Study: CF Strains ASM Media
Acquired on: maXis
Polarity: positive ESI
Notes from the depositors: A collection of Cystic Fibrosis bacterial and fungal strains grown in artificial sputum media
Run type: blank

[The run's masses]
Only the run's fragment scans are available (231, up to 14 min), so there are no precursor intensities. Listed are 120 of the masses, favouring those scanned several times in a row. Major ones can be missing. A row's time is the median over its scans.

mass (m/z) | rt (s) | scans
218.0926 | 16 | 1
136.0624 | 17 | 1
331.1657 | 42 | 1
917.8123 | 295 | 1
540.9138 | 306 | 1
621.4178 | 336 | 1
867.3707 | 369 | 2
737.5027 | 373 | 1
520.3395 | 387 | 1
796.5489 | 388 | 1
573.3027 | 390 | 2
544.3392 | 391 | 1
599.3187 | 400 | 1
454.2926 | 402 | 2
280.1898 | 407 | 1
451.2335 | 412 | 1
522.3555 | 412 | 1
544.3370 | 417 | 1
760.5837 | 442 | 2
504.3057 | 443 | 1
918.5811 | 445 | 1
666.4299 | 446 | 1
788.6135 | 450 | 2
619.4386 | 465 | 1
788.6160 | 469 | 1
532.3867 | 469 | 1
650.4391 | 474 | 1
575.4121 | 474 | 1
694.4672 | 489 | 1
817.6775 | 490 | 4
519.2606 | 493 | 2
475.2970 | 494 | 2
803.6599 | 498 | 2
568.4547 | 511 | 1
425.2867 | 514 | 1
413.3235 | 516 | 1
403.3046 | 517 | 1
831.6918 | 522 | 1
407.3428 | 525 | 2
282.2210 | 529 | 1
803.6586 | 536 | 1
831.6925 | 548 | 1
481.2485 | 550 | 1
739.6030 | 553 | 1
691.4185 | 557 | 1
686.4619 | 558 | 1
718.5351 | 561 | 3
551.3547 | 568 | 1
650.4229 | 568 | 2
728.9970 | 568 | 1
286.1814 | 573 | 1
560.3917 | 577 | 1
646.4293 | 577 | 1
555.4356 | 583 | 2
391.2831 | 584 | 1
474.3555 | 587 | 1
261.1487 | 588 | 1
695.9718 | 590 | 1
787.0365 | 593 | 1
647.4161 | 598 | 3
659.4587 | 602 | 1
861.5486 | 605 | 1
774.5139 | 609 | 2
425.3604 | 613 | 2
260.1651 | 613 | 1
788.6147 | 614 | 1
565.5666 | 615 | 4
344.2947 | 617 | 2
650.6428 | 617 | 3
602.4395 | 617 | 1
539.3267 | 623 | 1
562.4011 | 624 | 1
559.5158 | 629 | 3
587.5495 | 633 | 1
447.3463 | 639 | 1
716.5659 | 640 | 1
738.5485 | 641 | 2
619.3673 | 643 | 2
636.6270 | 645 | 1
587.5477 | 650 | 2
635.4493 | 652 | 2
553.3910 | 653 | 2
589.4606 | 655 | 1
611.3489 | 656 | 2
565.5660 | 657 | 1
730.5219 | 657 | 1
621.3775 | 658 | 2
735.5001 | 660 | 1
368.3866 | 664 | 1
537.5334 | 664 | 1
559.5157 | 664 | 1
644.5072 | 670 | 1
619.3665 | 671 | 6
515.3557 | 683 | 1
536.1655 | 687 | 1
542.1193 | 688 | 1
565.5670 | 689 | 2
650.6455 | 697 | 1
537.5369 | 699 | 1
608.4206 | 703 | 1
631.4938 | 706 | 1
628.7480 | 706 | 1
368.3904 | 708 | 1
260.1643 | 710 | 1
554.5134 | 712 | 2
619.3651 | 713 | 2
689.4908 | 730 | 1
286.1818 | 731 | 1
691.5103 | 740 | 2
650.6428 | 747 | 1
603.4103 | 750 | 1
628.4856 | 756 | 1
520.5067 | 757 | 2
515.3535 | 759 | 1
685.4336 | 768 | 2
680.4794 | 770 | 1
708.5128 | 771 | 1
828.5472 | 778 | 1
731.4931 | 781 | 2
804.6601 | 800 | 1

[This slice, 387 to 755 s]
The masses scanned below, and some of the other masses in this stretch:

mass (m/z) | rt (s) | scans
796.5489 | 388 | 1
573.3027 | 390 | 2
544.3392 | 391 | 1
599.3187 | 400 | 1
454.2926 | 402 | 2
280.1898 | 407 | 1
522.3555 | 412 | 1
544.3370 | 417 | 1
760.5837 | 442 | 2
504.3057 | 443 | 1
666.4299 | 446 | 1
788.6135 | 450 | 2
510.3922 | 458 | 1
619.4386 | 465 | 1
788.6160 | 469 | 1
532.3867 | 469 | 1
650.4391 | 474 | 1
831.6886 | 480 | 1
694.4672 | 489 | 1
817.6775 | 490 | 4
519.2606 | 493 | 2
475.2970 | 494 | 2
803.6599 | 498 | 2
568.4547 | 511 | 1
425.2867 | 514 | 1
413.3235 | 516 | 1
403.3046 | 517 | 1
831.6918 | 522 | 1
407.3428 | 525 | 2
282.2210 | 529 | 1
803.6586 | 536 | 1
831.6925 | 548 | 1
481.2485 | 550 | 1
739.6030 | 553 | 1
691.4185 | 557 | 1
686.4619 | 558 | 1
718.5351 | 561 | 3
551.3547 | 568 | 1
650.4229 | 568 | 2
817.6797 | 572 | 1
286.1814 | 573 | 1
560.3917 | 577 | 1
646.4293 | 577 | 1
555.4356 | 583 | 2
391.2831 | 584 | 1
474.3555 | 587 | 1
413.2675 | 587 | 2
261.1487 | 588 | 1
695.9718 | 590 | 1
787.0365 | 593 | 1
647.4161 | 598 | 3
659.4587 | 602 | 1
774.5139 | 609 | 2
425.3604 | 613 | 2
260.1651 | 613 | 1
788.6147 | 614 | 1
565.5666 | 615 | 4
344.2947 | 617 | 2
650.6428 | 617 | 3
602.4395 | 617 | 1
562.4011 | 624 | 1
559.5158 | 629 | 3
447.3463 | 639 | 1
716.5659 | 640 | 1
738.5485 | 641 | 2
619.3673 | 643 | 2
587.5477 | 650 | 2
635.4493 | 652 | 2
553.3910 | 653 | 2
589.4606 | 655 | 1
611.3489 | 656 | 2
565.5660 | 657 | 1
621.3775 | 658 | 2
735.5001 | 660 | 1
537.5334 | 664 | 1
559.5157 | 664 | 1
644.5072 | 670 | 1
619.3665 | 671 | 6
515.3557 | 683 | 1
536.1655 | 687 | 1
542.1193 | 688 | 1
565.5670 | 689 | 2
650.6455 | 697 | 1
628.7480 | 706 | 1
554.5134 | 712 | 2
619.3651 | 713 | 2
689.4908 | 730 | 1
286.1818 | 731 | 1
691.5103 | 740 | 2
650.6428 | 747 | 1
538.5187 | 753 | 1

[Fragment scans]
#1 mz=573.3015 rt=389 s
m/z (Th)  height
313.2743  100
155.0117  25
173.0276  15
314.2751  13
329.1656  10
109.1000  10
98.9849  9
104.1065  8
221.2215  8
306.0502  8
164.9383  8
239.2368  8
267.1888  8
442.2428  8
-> Tentatively the lipid LPI 16:0 (C25H49O12P, [M+H]+).
Peak formulas, by exact mass:
  98.9849 = H4O4P+
  109.1000 = C8H13+
  239.2368 = C16H31O+
  313.2743 = C19H37O3+

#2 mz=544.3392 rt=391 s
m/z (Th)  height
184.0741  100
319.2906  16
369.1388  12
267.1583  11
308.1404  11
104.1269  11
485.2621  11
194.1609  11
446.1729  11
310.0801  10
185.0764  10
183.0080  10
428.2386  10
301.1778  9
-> Ion C28H51NO7P+, likely [M+H]+ of C28H50NO7P; structure open. Class: Glycerophospholipids.
Peak formulas, by exact mass:
  184.0741 = C5H15NO4P+
  267.1583 = C15H23O4+
  301.1778 = C12H30O6P+
  428.2386 = C25H35NO3P+

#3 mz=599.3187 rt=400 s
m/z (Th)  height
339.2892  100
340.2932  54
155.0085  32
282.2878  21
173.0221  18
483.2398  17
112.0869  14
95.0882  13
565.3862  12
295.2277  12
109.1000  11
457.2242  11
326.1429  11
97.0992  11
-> Probably LPI 18:1, C27H51O12P, as [M+H]+.

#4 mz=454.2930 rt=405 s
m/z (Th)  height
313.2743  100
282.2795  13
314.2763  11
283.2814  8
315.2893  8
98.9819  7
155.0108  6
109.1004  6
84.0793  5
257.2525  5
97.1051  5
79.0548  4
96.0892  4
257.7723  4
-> Level 3: LPE 16:0 | C21H44NO7P | [M+H]+.
Peak formulas, by exact mass:
  79.0548 = C6H7+
  109.1004 = C8H13+
  155.0108 = C3H8O5P+
  282.2795 = C18H36NO+
  313.2743 = C19H37O3+
  315.2893 = C19H39O3+

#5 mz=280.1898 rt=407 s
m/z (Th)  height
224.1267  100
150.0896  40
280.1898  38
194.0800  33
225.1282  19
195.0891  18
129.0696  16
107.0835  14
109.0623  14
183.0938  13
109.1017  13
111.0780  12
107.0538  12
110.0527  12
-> The ion is C16H26NO3+.

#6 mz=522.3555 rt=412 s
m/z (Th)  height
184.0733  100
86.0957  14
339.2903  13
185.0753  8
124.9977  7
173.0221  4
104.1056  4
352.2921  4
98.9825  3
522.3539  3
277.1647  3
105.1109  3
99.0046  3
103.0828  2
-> Lipid: LPC 18:1 (C26H52NO7P, [M+H]+).
Peak formulas, by exact mass:
  86.0957 = C5H12N+
  184.0733 = C5H15NO4P+
  339.2903 = C21H39O3+
  522.3539 = C26H53NO7P+ precursor

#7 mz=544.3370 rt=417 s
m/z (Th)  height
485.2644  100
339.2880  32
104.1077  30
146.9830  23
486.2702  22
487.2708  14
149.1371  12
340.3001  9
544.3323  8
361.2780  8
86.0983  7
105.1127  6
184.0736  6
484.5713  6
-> Comes out with scan 6, and together they fit one molecule, C26H52NO7P, as [M+H]+ there and [M+Na]+ here. So this ion is probably C26H52NNaO7P+.
Peak formulas, by exact mass:
  104.1077 = C5H14NO+
  485.2644 = C23H43NaO7P+ loss of C3H9N
  544.3323 = C26H52NNaO7P+ precursor

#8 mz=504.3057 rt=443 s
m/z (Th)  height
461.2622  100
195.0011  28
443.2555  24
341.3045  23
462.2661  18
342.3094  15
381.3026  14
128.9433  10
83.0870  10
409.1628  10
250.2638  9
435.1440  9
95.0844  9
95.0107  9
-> Tentatively the lipid LPE 18:0 (C23H48NO7P, [M+Na]+).
Peak formulas, by exact mass:
  95.0107 = C3H4NaO2+
  341.3045 = C21H41O3+
  443.2555 = C21H41NaO6P+ loss of C2H7NO
  461.2622 = C21H43NaO7P+ loss of C2H5N

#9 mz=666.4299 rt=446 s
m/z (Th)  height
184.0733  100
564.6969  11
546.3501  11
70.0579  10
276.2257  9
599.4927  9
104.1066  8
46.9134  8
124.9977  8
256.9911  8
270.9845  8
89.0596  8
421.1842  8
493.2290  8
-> Ion C33H65NO10P+, likely [M+H]+ of C33H64NO10P; structure open. A better scan would help confirm this.
Peak formulas, by exact mass:
  89.0596 = C4H9O2+
  104.1066 = C5H14NO+
  184.0733 = C5H15NO4P+
  270.9845 = C6H8O10P+

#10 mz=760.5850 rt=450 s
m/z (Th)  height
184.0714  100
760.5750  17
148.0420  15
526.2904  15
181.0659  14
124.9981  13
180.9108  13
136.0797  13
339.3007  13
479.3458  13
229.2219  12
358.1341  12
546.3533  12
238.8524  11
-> [M+H]+ of PC 34:1, C42H82NO8P (rule-based lipid annotation).
Peak formulas, by exact mass:
  181.0659 = C13H9O+
  546.3533 = C28H53NO7P+

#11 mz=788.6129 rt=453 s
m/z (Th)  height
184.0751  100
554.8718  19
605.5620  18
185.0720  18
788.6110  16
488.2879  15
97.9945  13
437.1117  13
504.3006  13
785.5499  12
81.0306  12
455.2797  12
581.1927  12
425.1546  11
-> phosphatidylcholine; PC 36:1; C44H86NO8P; [M+H]+. Sum composition; the individual chains are not resolved.
Peak formulas, by exact mass:
  184.0751 = C12H10NO+
  455.2797 = C21H44O8P+
  788.6110 = C44H87NO8P+ precursor

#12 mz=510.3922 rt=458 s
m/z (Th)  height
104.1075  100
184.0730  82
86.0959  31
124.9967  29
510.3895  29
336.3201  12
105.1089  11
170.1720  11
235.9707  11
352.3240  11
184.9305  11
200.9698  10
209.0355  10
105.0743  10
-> Tentatively the lipid LPC O-18:0 (C26H56NO6P, [M+H]+).
Peak formulas, by exact mass:
  86.0959 = C5H12N+
  104.1075 = C5H14NO+
  184.0730 = C5H15NO4P+
  510.3895 = C26H57NO6P+ precursor

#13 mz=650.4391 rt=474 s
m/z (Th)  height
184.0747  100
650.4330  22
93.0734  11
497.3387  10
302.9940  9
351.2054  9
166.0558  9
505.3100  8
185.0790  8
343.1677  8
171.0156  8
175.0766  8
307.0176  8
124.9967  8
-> Probably PC 25:1;O, C33H64NO9P, as [M+H]+.
Peak formulas, by exact mass:
  175.0766 = C11H11O2+
  650.4330 = C33H65NO9P+ precursor

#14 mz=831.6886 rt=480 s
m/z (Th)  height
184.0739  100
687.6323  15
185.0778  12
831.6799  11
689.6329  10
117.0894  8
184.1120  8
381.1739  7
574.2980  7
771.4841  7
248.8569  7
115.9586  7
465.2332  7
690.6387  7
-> Tentative composition C47H96N2O7P+. A better scan would help confirm this.
Peak formulas, by exact mass:
  184.0739 = C5H15NO4P+
  184.1120 = C13H14N+
  690.6387 = C44H84NO4+

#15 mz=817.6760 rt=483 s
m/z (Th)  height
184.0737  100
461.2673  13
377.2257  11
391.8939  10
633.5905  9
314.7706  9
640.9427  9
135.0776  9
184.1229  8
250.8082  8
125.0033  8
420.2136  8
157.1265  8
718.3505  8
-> Tentative composition C46H94N2O7P+. A better scan would help confirm this.
Peak formulas, by exact mass:
  135.0776 = C4H11N2O3+
  184.0737 = C5H15NO4P+

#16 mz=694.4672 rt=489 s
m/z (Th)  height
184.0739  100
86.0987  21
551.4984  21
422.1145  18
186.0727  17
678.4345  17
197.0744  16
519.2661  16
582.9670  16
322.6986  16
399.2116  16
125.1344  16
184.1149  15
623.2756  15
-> Tentative composition C35H69NO10P+.

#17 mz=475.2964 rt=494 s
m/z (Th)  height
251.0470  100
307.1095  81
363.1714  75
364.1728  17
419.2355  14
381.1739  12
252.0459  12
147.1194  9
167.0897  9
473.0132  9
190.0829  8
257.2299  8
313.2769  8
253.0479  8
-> Tentative composition C28H44O4P+. A better scan would help confirm this.
Peak formulas, by exact mass:
  251.0470 = C12H12O4P+
  307.1095 = C16H20O4P+
  363.1714 = C20H28O4P+
  419.2355 = C24H36O4P+ loss of C4H8
Chance of each structure for C28H43O4P [M+H]+:
  CC(C)(C)CC(C)(C)c1ccc(OP(=O)(O)Oc2ccc(C(C)(C)CC(C)(C)C)cc2)cc1 (0.16)
  bis(4-tert-butylphenyl) 2-ethylhexyl phosphate, CCCCC(CC)COP(=O)(Oc1ccc(C(C)(C)C)cc1)Oc1ccc(C(C)(C)C)cc1 (0.10)
  bis(2,4-ditert-butylphenyl) hydrogen phosphate, CC(C)(C)c1ccc(OP(=O)(O)Oc2ccc(C(C)(C)C)cc2C(C)(C)C)c(C(C)(C)C)c1 (0.05)
  bis(4-octylphenyl) hydrogen phosphate, CCCCCCCCc1ccc(OP(=O)(O)Oc2ccc(CCCCCCCC)cc2)cc1 (0.03)
  none of these (0.66)

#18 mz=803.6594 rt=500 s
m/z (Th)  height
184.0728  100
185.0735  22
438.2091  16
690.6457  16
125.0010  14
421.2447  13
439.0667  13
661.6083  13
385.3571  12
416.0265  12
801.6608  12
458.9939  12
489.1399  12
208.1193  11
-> Tentative composition C45H92N2O7P+. A better scan would help confirm this.
Peak formulas, by exact mass:
  125.0010 = C2H6O4P+
  184.0728 = C5H15NO4P+
  421.2447 = C19H38N2O6P+
  690.6457 = C44H84NO4+

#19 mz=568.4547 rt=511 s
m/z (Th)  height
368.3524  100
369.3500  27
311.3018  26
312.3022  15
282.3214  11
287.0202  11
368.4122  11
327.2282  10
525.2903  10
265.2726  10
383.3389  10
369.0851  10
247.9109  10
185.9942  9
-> Ion C33H62NO6+, likely [M+H]+ of C33H61NO6; structure open. A better scan would help confirm this.
Peak formulas, by exact mass:
  368.3524 = C23H46NO2+
Chance of each structure for C33H61NO6 [M+H]+:
  CCCCCCCCCCCCCCCCCC(=O)OCCN1C(C)(C)CC(OC(=O)CCC(=O)O)CC1(C)C (in silico) (0.18)
  none of these (0.82)

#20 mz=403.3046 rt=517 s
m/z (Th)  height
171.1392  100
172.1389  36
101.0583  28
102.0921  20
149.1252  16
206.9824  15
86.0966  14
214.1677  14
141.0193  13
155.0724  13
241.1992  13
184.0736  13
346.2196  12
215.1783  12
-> Low-mass fragments fit 171.1392 C10H19O2+, 86.0966 C5H12N+.

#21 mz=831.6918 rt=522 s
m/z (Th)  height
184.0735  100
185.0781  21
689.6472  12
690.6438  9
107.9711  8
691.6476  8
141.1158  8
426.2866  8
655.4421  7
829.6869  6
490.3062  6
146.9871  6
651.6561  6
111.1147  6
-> Tentatively the lipid SM 42:1;O3 (C47H95N2O7P, [M+H]+). A better scan would help confirm this.
Peak formulas, by exact mass:
  184.0735 = C5H15NO4P+

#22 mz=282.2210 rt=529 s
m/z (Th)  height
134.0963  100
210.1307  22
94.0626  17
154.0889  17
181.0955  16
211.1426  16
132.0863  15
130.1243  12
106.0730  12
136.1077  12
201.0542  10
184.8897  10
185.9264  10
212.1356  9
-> [M+H]+ of C20H27N; best candidate, uncertain: DBDPA, CC(C)(C)c1ccc(Nc2ccc(C(C)(C)C)cc2)cc1. Much of the strong signal is not assigned to this ion.

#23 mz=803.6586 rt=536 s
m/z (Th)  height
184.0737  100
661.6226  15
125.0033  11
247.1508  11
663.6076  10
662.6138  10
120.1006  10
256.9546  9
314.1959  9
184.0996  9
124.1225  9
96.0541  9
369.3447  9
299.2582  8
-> The ion is C45H92N2O7P+. A better scan would help confirm this.
Peak formulas, by exact mass:
  120.1006 = C5H14NO2+
  184.0737 = C5H15NO4P+
  299.2582 = C18H35O3+
  369.3447 = C22H45N2O2+

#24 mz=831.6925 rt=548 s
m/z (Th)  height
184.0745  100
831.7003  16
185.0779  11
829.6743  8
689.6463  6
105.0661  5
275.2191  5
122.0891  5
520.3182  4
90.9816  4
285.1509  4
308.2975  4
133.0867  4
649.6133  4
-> Tentative composition C47H96N2O7P+.
Peak formulas, by exact mass:
  105.0661 = C3H9N2O2+
  308.2975 = C20H38NO+
  831.7003 = C47H96N2O7P+ precursor

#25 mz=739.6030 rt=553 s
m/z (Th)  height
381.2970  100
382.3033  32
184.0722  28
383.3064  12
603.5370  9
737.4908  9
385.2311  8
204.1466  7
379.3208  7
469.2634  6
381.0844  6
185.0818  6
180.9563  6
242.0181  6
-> Tentative composition C42H84NaO8+. A better scan would help confirm this.
Peak formulas, by exact mass:
  185.0818 = C9H13O4+

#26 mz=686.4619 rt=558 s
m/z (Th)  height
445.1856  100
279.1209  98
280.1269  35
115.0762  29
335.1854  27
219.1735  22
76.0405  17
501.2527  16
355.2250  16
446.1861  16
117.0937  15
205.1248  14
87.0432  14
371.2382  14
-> Ion C40H64NO8+, likely [M+NH4]+ of C40H60O8; structure open. Class: Benzene and substituted derivatives. A better scan would help confirm this.
Peak formulas, by exact mass:
  87.0432 = C4H7O2+
  115.0762 = C6H11O2+
  219.1735 = C15H23O+
  279.1209 = C15H19O5+
  335.1854 = C19H27O5+
  355.2250 = C23H31O3+
  371.2382 = C27H31O+
  445.1856 = C24H29O8+
  501.2527 = C28H37O8+

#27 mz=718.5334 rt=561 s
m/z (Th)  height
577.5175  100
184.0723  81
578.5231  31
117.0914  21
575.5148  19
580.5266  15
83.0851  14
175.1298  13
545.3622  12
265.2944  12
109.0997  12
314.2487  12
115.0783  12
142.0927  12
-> Tentative composition C39H77NO8P+.
Peak formulas, by exact mass:
  83.0851 = C6H11+
  117.0914 = C6H13O2+
  184.0723 = C5H15NO4P+
  314.2487 = C21H32NO+
  545.3622 = C29H54O7P+
  575.5148 = C34H72O4P+
  577.5175 = C37H69O4+

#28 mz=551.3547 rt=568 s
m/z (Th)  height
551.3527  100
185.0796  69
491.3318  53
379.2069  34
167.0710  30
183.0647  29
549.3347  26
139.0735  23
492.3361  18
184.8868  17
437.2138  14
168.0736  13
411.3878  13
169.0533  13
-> Ion C29H52NaO8+, likely [M+Na]+ of C29H52O8; structure open. A better scan would help confirm this.
Peak formulas, by exact mass:
  139.0735 = C6H12NaO2+
  167.0710 = C9H11O3+
  183.0647 = C9H11O4+
  379.2069 = C19H32NaO6+
  437.2138 = C21H34NaO8+
  491.3318 = C27H48NaO6+ loss of C2H4O2
  551.3527 = C29H52NaO8+ precursor

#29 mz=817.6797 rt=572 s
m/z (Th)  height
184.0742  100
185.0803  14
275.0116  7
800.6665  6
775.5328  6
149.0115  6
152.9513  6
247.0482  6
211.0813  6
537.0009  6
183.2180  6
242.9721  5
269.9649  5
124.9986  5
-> Tentative composition C46H94N2O7P+.
Peak formulas, by exact mass:
  149.0115 = C3H6N2O3P+

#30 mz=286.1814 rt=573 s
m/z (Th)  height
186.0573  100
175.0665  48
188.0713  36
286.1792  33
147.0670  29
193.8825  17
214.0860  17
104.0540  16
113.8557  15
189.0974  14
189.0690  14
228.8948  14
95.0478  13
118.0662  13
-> The ion is C18H24NO2+. A better scan would help confirm this. Much of the strong signal is not assigned to this ion.

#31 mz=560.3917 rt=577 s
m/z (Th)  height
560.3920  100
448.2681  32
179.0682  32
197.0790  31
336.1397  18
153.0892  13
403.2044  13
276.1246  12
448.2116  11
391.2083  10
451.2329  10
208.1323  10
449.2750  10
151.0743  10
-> Ion C31H55NNaO6+, likely [M+Na]+ of C31H55NO6; structure open. A better scan would help confirm this.
Peak formulas, by exact mass:
  153.0892 = C7H14NaO2+
  179.0682 = C8H12NaO3+
  197.0790 = C8H14NaO4+
  276.1246 = C15H18NO4+
  336.1397 = C15H23NNaO6+
  391.2083 = C20H32NaO6+
  448.2681 = C23H39NNaO6+
  560.3920 = C31H55NNaO6+ precursor

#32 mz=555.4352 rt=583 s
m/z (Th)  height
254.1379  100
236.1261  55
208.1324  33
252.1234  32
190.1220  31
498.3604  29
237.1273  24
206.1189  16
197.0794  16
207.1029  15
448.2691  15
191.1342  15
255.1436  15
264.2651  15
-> Tentative composition C31H59N2O6+. Another ion of the same compound would help confirm this.
Peak formulas, by exact mass:
  190.1220 = C12H16NO+
  197.0794 = C10H13O4+
  206.1189 = C12H16NO2+
  207.1029 = C12H15O3+
  208.1324 = C12H18NO2+
  252.1234 = C13H18NO4+
  254.1379 = C13H20NO4+

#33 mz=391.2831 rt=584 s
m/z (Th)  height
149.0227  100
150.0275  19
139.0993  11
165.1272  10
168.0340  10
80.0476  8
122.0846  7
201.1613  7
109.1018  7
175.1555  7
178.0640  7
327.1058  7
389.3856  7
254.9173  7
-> Tentative composition C24H39O4+.
Peak formulas, by exact mass:
  109.1018 = C8H13+
  149.0227 = C8H5O3+
  165.1272 = C11H17O+

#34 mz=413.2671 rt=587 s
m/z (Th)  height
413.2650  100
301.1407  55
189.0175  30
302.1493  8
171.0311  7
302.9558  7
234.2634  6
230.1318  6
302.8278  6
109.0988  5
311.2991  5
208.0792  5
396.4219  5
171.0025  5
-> Tentatively Diisooctyl phthalate, CC(C)CCCCCOC(=O)c1ccccc1C(=O)OCCCCCC(C)C or a related isomer (C24H38O4, [M+Na]+). Class: Benzene and substituted derivatives.
Peak formulas, by exact mass:
  301.1407 = C16H22NaO4+
  413.2650 = C24H38NaO4+ precursor

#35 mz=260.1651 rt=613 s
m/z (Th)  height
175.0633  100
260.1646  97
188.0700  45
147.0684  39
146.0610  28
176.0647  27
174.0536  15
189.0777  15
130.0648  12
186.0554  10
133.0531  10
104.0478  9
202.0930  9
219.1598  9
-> Ion C16H22NO2+, likely [M+H]+ of C16H21NO2; structure open. Class: Quinolines and derivatives.
Peak formulas, by exact mass:
  130.0648 = C9H8N+
  146.0610 = C9H8NO+
  174.0536 = C10H8NO2+ loss of C6H14
  188.0700 = C11H10NO2+ loss of C5H12
  260.1646 = C16H22NO2+ precursor
Chance of each structure for C16H21NO2 [M+H]+:
  2-heptyl-3-hydroxy-4(1H)-Quinolone, CCCCCCCc1nc2ccccc2c(O)c1O (0.39)
  none of these (0.61)

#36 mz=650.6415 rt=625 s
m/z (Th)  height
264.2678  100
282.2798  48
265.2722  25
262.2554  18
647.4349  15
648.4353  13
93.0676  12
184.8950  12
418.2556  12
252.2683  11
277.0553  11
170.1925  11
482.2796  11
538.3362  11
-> Cer 18:1;O2/24:0, C42H83NO3, [M+H]+; ceramide by its class-specific fragments. Double-bond positions are not determined.
Peak formulas, by exact mass:
  252.2683 = C17H34N+
  264.2678 = C18H34N+
  282.2798 = C18H36NO+

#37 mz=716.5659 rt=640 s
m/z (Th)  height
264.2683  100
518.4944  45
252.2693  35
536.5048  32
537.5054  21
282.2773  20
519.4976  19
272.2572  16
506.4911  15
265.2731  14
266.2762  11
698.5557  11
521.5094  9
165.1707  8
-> Ion C40H78NO9+, likely [M+H]+ of C40H77NO9; structure open. Class: Sphingolipids.
Peak formulas, by exact mass:
  252.2693 = C17H34N+
  264.2683 = C18H34N+
  272.2572 = C16H34NO2+
  282.2773 = C18H36NO+
  506.4911 = C33H64NO2+
  518.4944 = C34H64NO2+
  521.5094 = C38H65+
  536.5048 = C34H66NO3+
  537.5054 = C38H65O+
  698.5557 = C40H76NO8+ loss of H2O

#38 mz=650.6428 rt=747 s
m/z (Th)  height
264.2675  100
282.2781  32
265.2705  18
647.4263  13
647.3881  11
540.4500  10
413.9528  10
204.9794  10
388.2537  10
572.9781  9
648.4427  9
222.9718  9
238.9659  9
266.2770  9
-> Cer 18:1;O2/24:0, C42H83NO3, [M+H]+; ceramide by its class-specific fragments.
Peak formulas, by exact mass:
  264.2675 = C18H34N+
  282.2781 = C18H36NO+

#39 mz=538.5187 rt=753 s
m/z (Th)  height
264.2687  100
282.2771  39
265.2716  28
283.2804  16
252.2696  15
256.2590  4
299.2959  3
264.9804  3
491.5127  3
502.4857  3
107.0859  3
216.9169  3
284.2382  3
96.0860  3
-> Cer 18:1;O2/16:0, C34H67NO3, [M+H]+; ceramide by its class-specific fragments.
Peak formulas, by exact mass:
  252.2696 = C17H34N+
  264.2687 = C18H34N+
  282.2771 = C18H36NO+

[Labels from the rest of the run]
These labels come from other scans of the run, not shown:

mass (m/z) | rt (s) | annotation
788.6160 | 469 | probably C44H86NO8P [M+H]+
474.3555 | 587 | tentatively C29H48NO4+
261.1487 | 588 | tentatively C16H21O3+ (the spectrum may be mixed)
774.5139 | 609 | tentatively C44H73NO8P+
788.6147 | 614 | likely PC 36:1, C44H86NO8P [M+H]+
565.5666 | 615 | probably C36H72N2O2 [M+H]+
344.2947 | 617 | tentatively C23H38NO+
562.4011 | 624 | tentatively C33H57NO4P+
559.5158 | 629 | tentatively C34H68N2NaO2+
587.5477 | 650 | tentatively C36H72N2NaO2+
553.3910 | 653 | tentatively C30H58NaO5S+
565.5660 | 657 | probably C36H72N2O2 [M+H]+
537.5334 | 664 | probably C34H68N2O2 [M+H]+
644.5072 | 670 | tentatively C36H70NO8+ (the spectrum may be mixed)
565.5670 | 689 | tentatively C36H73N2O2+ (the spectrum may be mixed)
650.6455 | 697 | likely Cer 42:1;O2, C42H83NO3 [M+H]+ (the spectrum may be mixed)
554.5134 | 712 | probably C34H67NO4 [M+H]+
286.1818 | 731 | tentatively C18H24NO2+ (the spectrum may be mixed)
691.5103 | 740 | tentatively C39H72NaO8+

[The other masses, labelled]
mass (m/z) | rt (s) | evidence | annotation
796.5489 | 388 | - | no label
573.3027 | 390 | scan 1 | tentatively LPI 16:0, C25H49O12P [M+H]+
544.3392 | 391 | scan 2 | probably C28H50NO7P [M+H]+
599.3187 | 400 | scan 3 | likely LPI 18:1, C27H51O12P [M+H]+
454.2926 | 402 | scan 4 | LPE 16:0, C21H44NO7P [M+H]+
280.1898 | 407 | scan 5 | probably C16H26NO3+
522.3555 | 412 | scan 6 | LPC 18:1, C26H52NO7P [M+H]+
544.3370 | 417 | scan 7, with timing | probably [M+Na]+ of the molecule that gives 522.3555 (LPC 18:1)
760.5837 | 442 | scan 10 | PC 34:1, C42H82NO8P [M+H]+
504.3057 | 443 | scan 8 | tentatively LPE 18:0, C23H48NO7P [M+Na]+
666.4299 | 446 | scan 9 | probably C33H64NO10P [M+H]+
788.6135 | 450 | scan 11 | PC 36:1, C44H86NO8P [M+H]+
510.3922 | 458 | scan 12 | tentatively LPC O-18:0, C26H56NO6P [M+H]+
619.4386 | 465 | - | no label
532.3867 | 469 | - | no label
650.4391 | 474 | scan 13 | likely PC 25:1;O, C33H64NO9P [M+H]+
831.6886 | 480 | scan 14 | tentatively C47H96N2O7P+
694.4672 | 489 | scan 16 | tentatively C35H69NO10P+
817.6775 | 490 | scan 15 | tentatively C46H94N2O7P+
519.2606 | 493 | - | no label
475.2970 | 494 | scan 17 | tentatively C28H44O4P+
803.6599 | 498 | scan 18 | tentatively C45H92N2O7P+
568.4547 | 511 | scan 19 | probably C33H61NO6 [M+H]+
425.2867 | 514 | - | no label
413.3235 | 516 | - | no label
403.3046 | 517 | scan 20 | no label
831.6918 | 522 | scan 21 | tentatively SM 42:1;O3, C47H95N2O7P [M+H]+
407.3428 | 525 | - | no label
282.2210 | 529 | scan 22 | tentatively DBDPA, C20H27N [M+H]+ (the spectrum may be mixed), usually a lab contaminant
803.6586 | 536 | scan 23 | probably C45H92N2O7P+
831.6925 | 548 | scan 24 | tentatively C47H96N2O7P+
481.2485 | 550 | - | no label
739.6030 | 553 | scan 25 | tentatively C42H84NaO8+
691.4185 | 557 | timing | probably [M+Na]+ of the molecule that gives 686.4619 (C40H60O8)
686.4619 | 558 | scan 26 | probably C40H60O8 [M+NH4]+
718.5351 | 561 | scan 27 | tentatively C39H77NO8P+
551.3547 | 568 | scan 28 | probably C29H52O8 [M+Na]+
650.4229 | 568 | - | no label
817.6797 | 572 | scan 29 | tentatively C46H94N2O7P+
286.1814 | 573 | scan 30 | probably C18H24NO2+ (the spectrum may be mixed)
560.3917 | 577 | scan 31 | probably C31H55NO6 [M+Na]+
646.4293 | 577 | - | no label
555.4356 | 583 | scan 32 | tentatively C31H59N2O6+
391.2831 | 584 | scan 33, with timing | probably [M+H]+ of the molecule that gives 413.2675 (tentatively Diisooctyl phthalate or an isomer), usually a lab contaminant
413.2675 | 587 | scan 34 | tentatively Diisooctyl phthalate or an isomer, C24H38O4 [M+Na]+, usually a lab contaminant
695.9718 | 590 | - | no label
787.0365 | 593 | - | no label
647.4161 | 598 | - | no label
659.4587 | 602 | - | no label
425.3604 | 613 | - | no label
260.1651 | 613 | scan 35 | probably C16H21NO2 [M+H]+
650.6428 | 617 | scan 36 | Cer 18:1;O2/24:0, C42H83NO3 [M+H]+
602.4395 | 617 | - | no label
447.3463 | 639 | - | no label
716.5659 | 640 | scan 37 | probably C40H77NO9 [M+H]+
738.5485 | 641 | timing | probably [M+Na]+ of the molecule that gives 716.5659 (C40H77NO9)
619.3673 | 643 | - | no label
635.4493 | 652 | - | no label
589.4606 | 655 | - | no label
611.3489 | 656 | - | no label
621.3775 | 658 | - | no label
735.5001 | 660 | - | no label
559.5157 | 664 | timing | probably [M+Na]+ of the molecule that gives 537.5334 (C34H68N2O2)
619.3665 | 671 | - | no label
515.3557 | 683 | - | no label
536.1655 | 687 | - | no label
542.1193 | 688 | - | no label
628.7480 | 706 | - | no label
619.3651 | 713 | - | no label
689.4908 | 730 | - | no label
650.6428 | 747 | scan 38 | Cer 18:1;O2/24:0, C42H83NO3 [M+H]+
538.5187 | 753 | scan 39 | Cer 18:1;O2/16:0, C34H67NO3 [M+H]+

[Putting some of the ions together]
- At 412 s, 2 masses probably come from one molecule, LPC 18:1 (C26H52NO7P): 522.3555 [M+H]+ and 544.3370 [M+Na]+.
- At 558 s, 2 masses probably come from one molecule, C40H60O8: 686.4619 [M+NH4]+ and 691.4185 [M+Na]+.
- At 587 s, 2 masses probably come from one molecule, tentatively Diisooctyl phthalate or an isomer (C24H38O4), usually a lab contaminant: 413.2675 [M+Na]+ and 391.2831 [M+H]+.
- At 640 s, 2 masses probably come from one molecule, C40H77NO9: 716.5659 [M+H]+ and 738.5485 [M+Na]+.
- At 664 s, 2 masses probably come from one molecule, C34H68N2O2: 537.5334 [M+H]+ and 559.5157 [M+Na]+.